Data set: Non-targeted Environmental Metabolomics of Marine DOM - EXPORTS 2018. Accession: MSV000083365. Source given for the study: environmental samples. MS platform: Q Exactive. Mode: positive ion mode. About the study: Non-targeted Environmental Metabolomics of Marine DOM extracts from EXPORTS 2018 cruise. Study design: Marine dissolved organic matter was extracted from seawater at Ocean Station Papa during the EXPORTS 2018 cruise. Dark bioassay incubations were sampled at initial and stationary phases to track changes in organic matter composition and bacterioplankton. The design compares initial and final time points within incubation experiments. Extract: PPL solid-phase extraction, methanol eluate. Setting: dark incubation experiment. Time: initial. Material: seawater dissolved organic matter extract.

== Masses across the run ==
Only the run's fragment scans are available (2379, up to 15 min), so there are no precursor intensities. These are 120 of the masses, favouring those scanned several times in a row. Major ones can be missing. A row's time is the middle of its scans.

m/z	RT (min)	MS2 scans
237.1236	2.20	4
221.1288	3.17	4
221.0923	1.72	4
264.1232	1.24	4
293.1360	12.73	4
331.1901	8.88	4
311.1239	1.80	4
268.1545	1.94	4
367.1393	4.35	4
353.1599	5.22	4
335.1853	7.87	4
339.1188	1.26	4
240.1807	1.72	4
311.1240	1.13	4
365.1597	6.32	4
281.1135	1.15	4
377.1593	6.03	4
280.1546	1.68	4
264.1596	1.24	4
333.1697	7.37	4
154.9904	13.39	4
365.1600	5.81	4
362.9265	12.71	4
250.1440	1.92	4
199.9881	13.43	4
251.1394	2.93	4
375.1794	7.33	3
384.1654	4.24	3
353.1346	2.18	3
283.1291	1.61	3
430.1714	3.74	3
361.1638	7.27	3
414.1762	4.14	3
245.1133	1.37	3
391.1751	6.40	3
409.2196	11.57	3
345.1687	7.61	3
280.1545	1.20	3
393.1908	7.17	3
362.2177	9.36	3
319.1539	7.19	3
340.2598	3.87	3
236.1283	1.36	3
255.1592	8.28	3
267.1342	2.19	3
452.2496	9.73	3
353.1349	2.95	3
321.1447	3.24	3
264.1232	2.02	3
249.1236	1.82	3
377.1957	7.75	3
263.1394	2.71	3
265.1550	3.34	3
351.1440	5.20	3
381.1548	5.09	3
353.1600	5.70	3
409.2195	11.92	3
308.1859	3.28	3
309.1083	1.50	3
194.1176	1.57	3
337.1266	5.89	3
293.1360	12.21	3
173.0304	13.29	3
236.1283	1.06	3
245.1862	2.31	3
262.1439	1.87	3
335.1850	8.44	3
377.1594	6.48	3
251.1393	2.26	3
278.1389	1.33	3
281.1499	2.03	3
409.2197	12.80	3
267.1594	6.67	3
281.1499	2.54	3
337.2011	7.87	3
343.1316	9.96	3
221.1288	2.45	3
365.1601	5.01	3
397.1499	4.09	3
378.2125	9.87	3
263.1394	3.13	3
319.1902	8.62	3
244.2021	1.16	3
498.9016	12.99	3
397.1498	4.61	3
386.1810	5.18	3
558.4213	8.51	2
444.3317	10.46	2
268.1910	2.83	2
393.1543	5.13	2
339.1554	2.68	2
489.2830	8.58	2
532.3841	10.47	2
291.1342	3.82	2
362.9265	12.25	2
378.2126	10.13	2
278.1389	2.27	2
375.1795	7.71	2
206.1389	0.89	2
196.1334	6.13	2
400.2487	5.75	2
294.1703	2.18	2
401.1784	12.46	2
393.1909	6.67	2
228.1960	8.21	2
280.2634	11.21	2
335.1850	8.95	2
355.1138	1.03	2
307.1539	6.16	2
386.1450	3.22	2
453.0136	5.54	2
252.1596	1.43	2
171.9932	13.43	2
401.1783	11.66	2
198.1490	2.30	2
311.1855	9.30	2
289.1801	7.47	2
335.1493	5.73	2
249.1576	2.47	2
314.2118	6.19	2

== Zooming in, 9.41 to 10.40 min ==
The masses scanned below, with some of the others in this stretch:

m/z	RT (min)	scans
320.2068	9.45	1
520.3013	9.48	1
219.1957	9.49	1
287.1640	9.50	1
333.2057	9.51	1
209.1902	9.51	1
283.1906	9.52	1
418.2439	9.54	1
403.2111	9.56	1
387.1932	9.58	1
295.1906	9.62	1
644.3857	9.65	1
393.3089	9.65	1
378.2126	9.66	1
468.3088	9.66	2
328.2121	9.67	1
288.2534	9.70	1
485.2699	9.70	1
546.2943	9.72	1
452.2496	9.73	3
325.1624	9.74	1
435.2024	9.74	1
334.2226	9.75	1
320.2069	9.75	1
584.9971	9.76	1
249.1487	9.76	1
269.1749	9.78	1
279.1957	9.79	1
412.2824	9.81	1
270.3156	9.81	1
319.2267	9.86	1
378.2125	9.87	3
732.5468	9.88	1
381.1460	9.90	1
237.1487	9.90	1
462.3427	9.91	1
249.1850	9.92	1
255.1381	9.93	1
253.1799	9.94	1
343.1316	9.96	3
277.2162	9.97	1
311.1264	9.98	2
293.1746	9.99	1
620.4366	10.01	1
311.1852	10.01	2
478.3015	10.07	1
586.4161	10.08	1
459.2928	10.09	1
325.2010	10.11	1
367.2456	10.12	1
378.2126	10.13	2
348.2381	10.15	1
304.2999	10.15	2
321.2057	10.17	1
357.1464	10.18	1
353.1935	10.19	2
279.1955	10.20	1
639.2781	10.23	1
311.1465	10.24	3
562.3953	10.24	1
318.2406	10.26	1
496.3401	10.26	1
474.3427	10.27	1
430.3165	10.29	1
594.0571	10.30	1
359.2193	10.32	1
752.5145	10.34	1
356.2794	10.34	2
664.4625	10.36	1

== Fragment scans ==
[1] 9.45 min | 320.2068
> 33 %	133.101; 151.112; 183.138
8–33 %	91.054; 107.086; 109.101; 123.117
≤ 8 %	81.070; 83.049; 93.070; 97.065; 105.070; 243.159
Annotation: Ion C15H30NO6+, likely [M+NH4]+ of C15H26O6; structure open.
Peak assignments: 81.070 = C6H9+; 91.054 = C7H7+; 93.070 = C7H9+; 97.065 = C6H9O+; 105.070 = C8H9+; 107.086 = C8H11+; 109.101 = C8H13+; 123.117 = C9H15+; 133.101 = C10H13+; 151.112 = C10H15O+; 183.138 = C11H19O2+; 243.159 = C13H23O4+

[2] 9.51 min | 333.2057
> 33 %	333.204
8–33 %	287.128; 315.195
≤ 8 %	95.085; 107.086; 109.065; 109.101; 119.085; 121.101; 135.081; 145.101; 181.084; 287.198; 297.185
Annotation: The ion is C20H29O4+.
Peak assignments: 95.085 = C7H11+; 107.086 = C8H11+; 109.065 = C7H9O+; 109.101 = C8H13+; 119.085 = C9H11+; 121.101 = C9H13+; 135.081 = C9H11O+; 145.101 = C11H13+; 297.185 = C20H25O2+; 315.195 = C20H27O3+; 333.204 = C20H29O4+ (precursor)

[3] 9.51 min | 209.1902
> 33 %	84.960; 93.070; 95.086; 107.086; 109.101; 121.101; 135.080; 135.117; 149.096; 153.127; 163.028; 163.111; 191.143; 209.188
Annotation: The ion is C14H25O+.
Peak assignments: 93.070 = C7H9+; 95.086 = C7H11+; 107.086 = C8H11+; 109.101 = C8H13+; 121.101 = C9H13+; 135.117 = C10H15+; 153.127 = C10H17O+; 209.188 = C14H25O+ (precursor)

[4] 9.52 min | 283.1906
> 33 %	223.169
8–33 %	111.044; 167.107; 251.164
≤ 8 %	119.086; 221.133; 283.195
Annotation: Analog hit: Canangalia H | COC(=O)C=C(C)CCC1C(C)(O)CCC(O)C1(C)C | [M+H-2H2O]+ | delta +34.0055 | +H2O2. That gives C16H27O4+. The formula is firmer than the structure.
Peak assignments: 119.086 = C9H11+; 167.107 = C10H15O2+; 223.169 = C14H23O2+; 251.164 = C15H23O3+

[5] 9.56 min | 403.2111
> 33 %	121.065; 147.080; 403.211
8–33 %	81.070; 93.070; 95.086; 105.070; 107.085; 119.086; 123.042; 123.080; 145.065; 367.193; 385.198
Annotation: Ion C23H31O6+, likely [M+H]+ of C23H30O6; structure open.
Peak assignments: 81.070 = C6H9+; 93.070 = C7H9+; 95.086 = C7H11+; 105.070 = C8H9+; 107.085 = C8H11+; 119.086 = C9H11+; 121.065 = C8H9O+; 145.065 = C10H9O+; 147.080 = C10H11O+; 403.211 = C23H31O6+ (precursor)

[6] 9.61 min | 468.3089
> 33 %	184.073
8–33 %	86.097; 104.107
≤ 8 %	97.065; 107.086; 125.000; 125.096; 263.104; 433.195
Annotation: [M+H]+ of LPC 14:0, C22H46NO7P (rule-based lipid annotation). Branching and the place of the chain on the backbone are not determined.
Peak assignments: 86.097 = C5H12N+; 104.107 = C5H14NO+; 125.000 = C2H6O4P+; 184.073 = C5H15NO4P+

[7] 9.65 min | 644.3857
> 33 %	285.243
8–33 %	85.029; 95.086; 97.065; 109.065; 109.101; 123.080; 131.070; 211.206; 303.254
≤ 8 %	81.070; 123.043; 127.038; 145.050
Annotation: Ion formula probably C29H58NO14+.
Peak assignments: 81.070 = C6H9+; 85.029 = C4H5O2+; 95.086 = C7H11+; 97.065 = C6H9O+; 109.065 = C7H9O+; 109.101 = C8H13+; 127.038 = C6H7O3+; 131.070 = C6H11O3+; 145.050 = C6H9O4+; 211.206 = C14H27O+; 285.243 = C17H33O3+; 303.254 = C17H35O4+

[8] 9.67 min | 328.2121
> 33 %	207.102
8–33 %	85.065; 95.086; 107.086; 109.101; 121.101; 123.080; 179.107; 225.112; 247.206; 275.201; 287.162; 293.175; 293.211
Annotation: Ion C17H30NO5+, likely [M+NH4]+ of C17H26O5; structure open. Some main peaks are unassigned, so the spectrum may be mixed.

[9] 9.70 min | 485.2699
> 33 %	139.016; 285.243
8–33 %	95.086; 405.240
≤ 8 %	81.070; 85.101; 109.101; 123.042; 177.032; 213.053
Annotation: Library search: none. Ranked ion formulas (unconfirmed): C22H46O7PS+ 0.37. Low-mass fragments fit 109.101 C8H13+, 95.086 C7H11+.

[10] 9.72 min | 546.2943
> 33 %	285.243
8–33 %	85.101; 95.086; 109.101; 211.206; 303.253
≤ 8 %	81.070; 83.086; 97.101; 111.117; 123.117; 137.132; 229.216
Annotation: A weak lead: SQMG 14:0, C23H44O11S, [M+NH4]+.
Peak assignments: 81.070 = C6H9+; 85.101 = C6H13+; 95.086 = C7H11+; 97.101 = C7H13+; 109.101 = C8H13+; 111.117 = C8H15+; 123.117 = C9H15+; 211.206 = C14H27O+; 229.216 = C14H29O2+; 285.243 = C17H33O3+; 303.253 = C17H35O4+

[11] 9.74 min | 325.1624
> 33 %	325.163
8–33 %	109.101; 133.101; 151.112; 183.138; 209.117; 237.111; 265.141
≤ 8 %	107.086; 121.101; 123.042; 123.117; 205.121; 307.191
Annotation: Ion C15H26NaO6+, likely [M+Na]+ of C15H26O6; structure open.
Peak assignments: 107.086 = C8H11+; 109.101 = C8H13+; 121.101 = C9H13+; 123.042 = C5H8NaO2+; 123.117 = C9H15+; 133.101 = C10H13+; 151.112 = C10H15O+; 183.138 = C11H19O2+; 205.121 = C11H18NaO2+; 209.117 = C12H17O3+; 265.141 = C13H22NaO4+; 325.163 = C15H26NaO6+ (precursor)

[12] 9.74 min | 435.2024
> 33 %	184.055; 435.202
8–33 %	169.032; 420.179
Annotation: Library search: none. No formula scored well.

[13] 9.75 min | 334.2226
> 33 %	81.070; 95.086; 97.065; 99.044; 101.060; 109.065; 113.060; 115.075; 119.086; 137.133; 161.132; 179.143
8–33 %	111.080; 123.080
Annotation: Ion formula probably C16H32NO6+.
Peak assignments: 81.070 = C6H9+; 95.086 = C7H11+; 97.065 = C6H9O+; 99.044 = C5H7O2+; 101.060 = C5H9O2+; 109.065 = C7H9O+; 111.080 = C7H11O+; 113.060 = C6H9O2+; 115.075 = C6H11O2+; 119.086 = C9H11+; 137.133 = C10H17+; 161.132 = C12H17+; 179.143 = C12H19O+

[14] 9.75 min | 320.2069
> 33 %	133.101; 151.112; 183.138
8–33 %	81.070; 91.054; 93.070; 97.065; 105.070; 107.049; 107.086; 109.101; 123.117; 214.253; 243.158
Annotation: Comes out with scan 11, and together they fit one molecule, C15H26O6, as [M+Na]+ there and [M+NH4]+ here. That would make the ion C15H30NO6+.
Peak assignments: 81.070 = C6H9+; 91.054 = C7H7+; 93.070 = C7H9+; 97.065 = C6H9O+; 105.070 = C8H9+; 107.049 = C7H7O+; 107.086 = C8H11+; 109.101 = C8H13+; 123.117 = C9H15+; 133.101 = C10H13+; 151.112 = C10H15O+; 183.138 = C11H19O2+; 243.158 = C13H23O4+

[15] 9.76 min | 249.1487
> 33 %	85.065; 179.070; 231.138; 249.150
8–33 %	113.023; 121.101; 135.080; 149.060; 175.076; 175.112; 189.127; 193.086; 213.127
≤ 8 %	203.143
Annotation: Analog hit: 9a-hydroxy-3,4a,5-trimethyl-5,6,7,8,8a,9-hexahydro-4H-benzo[f][1]benzofuran-2-one | CC1=C2CC3(C)C(C)CCCC3CC2(O)OC1=O | [M+H-H2O]+ | delta +15.9949 | +O. Ion formula C15H21O3+. The formula is firmer than the structure.
Peak assignments: 85.065 = C5H9O+; 121.101 = C9H13+; 135.080 = C9H11O+; 149.060 = C9H9O2+; 175.076 = C11H11O2+; 175.112 = C12H15O+; 179.070 = C10H11O3+; 193.086 = C11H13O3+; 203.143 = C14H19O+; 213.127 = C15H17O+; 231.138 = C15H19O2+; 249.150 = C15H21O3+ (precursor)

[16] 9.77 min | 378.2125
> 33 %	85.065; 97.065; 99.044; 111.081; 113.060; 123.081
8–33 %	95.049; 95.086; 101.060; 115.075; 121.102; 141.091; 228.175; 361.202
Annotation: The ion is C17H32NO8+.
Peak assignments: 85.065 = C5H9O+; 95.049 = C6H7O+; 95.086 = C7H11+; 97.065 = C6H9O+; 99.044 = C5H7O2+; 101.060 = C5H9O2+; 111.081 = C7H11O+; 113.060 = C6H9O2+; 115.075 = C6H11O2+; 121.102 = C9H13+; 141.091 = C8H13O2+; 228.175 = C16H22N+

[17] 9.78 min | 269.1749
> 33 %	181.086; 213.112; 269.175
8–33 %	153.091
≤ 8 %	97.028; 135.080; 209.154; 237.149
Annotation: Ion C15H25O4+, likely [M+H]+ of C15H24O4; structure open.
Peak assignments: 97.028 = C5H5O2+; 153.091 = C9H13O2+; 181.086 = C10H13O3+; 209.154 = C13H21O2+; 213.112 = C11H17O4+; 237.149 = C14H21O3+; 269.175 = C15H25O4+ (precursor)

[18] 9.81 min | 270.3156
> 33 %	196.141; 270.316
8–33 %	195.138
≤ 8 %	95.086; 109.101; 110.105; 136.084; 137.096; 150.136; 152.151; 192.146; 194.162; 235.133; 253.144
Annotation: Ion formula probably C18H40N+. This spectrum alone may not be enough to confirm it.

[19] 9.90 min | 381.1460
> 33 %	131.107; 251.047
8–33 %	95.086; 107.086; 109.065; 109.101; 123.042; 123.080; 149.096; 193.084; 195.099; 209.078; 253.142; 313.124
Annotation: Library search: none. No formula scored well. Low-mass fragments fit 149.096 C10H13O+, 131.107 C7H15O2+, 109.101 C8H13+, 109.065 C7H9O+, 107.086 C8H11+, 95.086 C7H11+.

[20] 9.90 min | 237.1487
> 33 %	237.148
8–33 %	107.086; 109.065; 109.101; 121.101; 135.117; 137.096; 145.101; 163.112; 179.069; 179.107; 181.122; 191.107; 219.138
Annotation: The ion is C14H21O3+.
Peak assignments: 107.086 = C8H11+; 109.065 = C7H9O+; 109.101 = C8H13+; 121.101 = C9H13+; 135.117 = C10H15+; 137.096 = C9H13O+; 145.101 = C11H13+; 163.112 = C11H15O+; 179.107 = C11H15O2+; 181.122 = C11H17O2+; 191.107 = C12H15O2+; 219.138 = C14H19O2+; 237.148 = C14H21O3+ (precursor)

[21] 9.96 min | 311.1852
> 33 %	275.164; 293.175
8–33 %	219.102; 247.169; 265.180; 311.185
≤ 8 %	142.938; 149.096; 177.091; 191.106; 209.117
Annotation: Ion formula probably C17H27O5+.
Peak assignments: 149.096 = C10H13O+; 177.091 = C11H13O2+; 191.106 = C12H15O2+; 209.117 = C12H17O3+; 247.169 = C16H23O2+; 265.180 = C16H25O3+; 275.164 = C17H23O3+; 293.175 = C17H25O4+; 311.185 = C17H27O5+ (precursor)

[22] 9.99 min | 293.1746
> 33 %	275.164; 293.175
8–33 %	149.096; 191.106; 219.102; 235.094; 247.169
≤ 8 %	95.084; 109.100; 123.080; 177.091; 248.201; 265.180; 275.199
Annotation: The ion is C17H25O4+.
Peak assignments: 149.096 = C10H13O+; 177.091 = C11H13O2+; 191.106 = C12H15O2+; 219.102 = C13H15O3+; 247.169 = C16H23O2+; 265.180 = C16H25O3+; 275.164 = C17H23O3+; 293.175 = C17H25O4+ (precursor)

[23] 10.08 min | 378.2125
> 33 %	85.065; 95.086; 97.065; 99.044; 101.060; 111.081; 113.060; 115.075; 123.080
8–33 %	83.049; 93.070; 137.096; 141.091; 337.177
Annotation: The ion is C17H32NO8+.
Candidates for C17H28O8 [M+NH4]+, with the chance of each: C(OCC(COCC1CO1)(COCC1CO1)COCC1CO1)C1CO1 25%; something else 75%
Peak assignments: 83.049 = C5H7O+; 85.065 = C5H9O+; 93.070 = C7H9+; 95.086 = C7H11+; 97.065 = C6H9O+; 99.044 = C5H7O2+; 101.060 = C5H9O2+; 111.081 = C7H11O+; 113.060 = C6H9O2+; 115.075 = C6H11O2+; 137.096 = C9H13O+; 141.091 = C8H13O2+

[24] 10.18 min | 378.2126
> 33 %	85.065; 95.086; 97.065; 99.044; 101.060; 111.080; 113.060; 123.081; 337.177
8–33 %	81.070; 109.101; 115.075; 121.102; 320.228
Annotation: The ion is C17H32NO8+.
Candidates for C17H28O8 [M+NH4]+, with the chance of each: C(OCC(COCC1CO1)(COCC1CO1)COCC1CO1)C1CO1 25%; something else 75%
Peak assignments: 81.070 = C6H9+; 85.065 = C5H9O+; 95.086 = C7H11+; 97.065 = C6H9O+; 99.044 = C5H7O2+; 101.060 = C5H9O2+; 109.101 = C8H13+; 111.080 = C7H11O+; 113.060 = C6H9O2+; 115.075 = C6H11O2+; 121.102 = C9H13+

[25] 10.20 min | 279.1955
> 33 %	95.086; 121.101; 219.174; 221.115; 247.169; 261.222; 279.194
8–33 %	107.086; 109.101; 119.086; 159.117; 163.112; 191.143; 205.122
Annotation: The ion is C17H27O3+.
Peak assignments: 95.086 = C7H11+; 107.086 = C8H11+; 109.101 = C8H13+; 119.086 = C9H11+; 121.101 = C9H13+; 159.117 = C12H15+; 163.112 = C11H15O+; 191.143 = C13H19O+; 205.122 = C13H17O2+; 219.174 = C15H23O+; 247.169 = C16H23O2+; 279.194 = C17H27O3+ (precursor)

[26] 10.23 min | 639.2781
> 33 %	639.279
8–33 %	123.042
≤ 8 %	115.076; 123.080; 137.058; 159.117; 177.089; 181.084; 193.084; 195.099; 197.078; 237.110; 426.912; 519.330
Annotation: Ion formula probably C33H44NaO11+.
Peak assignments: 115.076 = C6H11O2+; 123.042 = C5H8NaO2+; 137.058 = C6H10NaO2+; 159.117 = C12H15+; 177.089 = C9H14NaO2+; 181.084 = C8H14NaO3+; 193.084 = C9H14NaO3+; 195.099 = C9H16NaO3+; 197.078 = C8H14NaO4+; 237.110 = C11H18NaO4+; 639.279 = C33H44NaO11+ (precursor)

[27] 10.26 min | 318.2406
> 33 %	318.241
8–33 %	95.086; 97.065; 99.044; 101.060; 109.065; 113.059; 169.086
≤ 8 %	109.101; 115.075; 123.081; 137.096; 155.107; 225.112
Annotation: A weak lead: FA 18:2;O amide, C18H33NO2, [M+Na]+. This ion alone may not settle the call.
Peak assignments: 95.086 = C7H11+; 97.065 = C6H9O+; 99.044 = C5H7O2+; 101.060 = C5H9O2+; 109.065 = C7H9O+; 109.101 = C8H13+; 113.059 = C6H9O2+; 115.075 = C6H11O2+; 137.096 = C9H13O+; 155.107 = C9H15O2+; 318.241 = C18H33NNaO2+ (precursor)

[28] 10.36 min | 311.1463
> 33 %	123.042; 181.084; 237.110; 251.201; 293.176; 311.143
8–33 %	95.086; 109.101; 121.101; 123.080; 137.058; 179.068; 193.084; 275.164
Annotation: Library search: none. No formula scored well. Low-mass fragments fit 121.101 C9H13+, 109.101 C8H13+, 95.086 C7H11+.

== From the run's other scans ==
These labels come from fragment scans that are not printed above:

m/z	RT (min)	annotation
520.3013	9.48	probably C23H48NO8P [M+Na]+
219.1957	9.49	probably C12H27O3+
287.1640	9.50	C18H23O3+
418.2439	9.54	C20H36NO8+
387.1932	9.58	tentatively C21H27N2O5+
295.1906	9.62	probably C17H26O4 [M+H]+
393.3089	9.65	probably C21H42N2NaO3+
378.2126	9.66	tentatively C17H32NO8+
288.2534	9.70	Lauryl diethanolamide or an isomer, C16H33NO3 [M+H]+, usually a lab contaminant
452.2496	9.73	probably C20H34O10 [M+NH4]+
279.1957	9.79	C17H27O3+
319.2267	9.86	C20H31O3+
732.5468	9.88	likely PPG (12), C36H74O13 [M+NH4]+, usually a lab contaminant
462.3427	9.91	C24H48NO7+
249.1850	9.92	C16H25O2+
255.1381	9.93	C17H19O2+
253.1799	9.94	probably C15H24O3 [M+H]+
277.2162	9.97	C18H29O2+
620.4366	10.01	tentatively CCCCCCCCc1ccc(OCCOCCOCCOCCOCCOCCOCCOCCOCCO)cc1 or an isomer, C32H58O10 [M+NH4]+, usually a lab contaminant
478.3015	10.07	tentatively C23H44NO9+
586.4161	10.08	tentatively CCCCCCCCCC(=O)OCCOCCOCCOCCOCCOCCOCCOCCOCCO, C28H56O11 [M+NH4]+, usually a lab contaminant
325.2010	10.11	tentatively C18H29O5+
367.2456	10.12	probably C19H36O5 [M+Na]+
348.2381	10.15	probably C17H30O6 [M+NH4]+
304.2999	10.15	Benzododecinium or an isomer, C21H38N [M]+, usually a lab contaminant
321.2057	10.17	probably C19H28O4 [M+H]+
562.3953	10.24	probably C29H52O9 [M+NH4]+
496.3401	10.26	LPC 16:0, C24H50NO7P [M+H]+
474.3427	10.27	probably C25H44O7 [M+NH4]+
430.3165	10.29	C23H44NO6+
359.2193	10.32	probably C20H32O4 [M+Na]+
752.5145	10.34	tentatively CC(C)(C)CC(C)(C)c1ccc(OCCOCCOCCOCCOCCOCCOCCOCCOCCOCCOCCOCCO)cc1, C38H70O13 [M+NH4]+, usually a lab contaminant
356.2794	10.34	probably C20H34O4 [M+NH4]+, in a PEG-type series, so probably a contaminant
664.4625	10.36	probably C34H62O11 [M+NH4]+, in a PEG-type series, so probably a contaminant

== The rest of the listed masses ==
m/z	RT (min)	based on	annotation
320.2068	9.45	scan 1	probably C15H26O6 [M+NH4]+
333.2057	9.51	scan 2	C20H29O4+
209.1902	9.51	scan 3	C14H25O+
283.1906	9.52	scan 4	C16H27O4+
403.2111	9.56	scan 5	probably C23H30O6 [M+H]+
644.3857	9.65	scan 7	tentatively C29H58NO14+
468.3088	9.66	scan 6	LPC 14:0, C22H46NO7P [M+H]+
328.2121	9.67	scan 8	probably C17H26O5 [M+NH4]+ (the spectrum may be mixed)
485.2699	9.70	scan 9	unknown
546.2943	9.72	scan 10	tentatively SQMG 14:0, C23H44O11S [M+NH4]+
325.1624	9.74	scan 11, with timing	probably [M+Na]+ of the molecule that gives 320.2069 (C15H26O6)
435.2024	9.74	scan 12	unknown
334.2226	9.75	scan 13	tentatively C16H32NO6+
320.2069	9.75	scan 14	probably C15H26O6 [M+NH4]+
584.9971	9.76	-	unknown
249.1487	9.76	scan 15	C15H21O3+
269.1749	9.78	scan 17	probably C15H24O4 [M+H]+
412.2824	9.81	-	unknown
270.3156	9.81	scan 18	tentatively C18H40N+
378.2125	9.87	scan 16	C17H32NO8+
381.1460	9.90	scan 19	unknown
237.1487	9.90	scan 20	C14H21O3+
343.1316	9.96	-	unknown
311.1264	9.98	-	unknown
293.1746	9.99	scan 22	C17H25O4+
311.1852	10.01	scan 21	tentatively C17H27O5+
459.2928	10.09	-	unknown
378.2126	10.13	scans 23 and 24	C17H32NO8+
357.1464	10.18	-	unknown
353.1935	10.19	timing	probably [M+Na]+ of the molecule that gives 348.2381 (C17H30O6)
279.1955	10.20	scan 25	C17H27O3+
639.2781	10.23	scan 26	tentatively C33H44NaO11+
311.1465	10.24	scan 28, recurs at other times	unknown (perhaps background, or a peak's tail)
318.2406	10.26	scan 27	tentatively FA 18:2;O amide, C18H33NO2 [M+Na]+
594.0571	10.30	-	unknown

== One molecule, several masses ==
- At 9.75 min, 2 masses probably come from one molecule, C15H26O6: 320.2069 [M+NH4]+ and 325.1624 [M+Na]+.
- At 10.15 min, 2 masses probably come from one molecule, C17H30O6: 348.2381 [M+NH4]+ and 353.1935 [M+Na]+.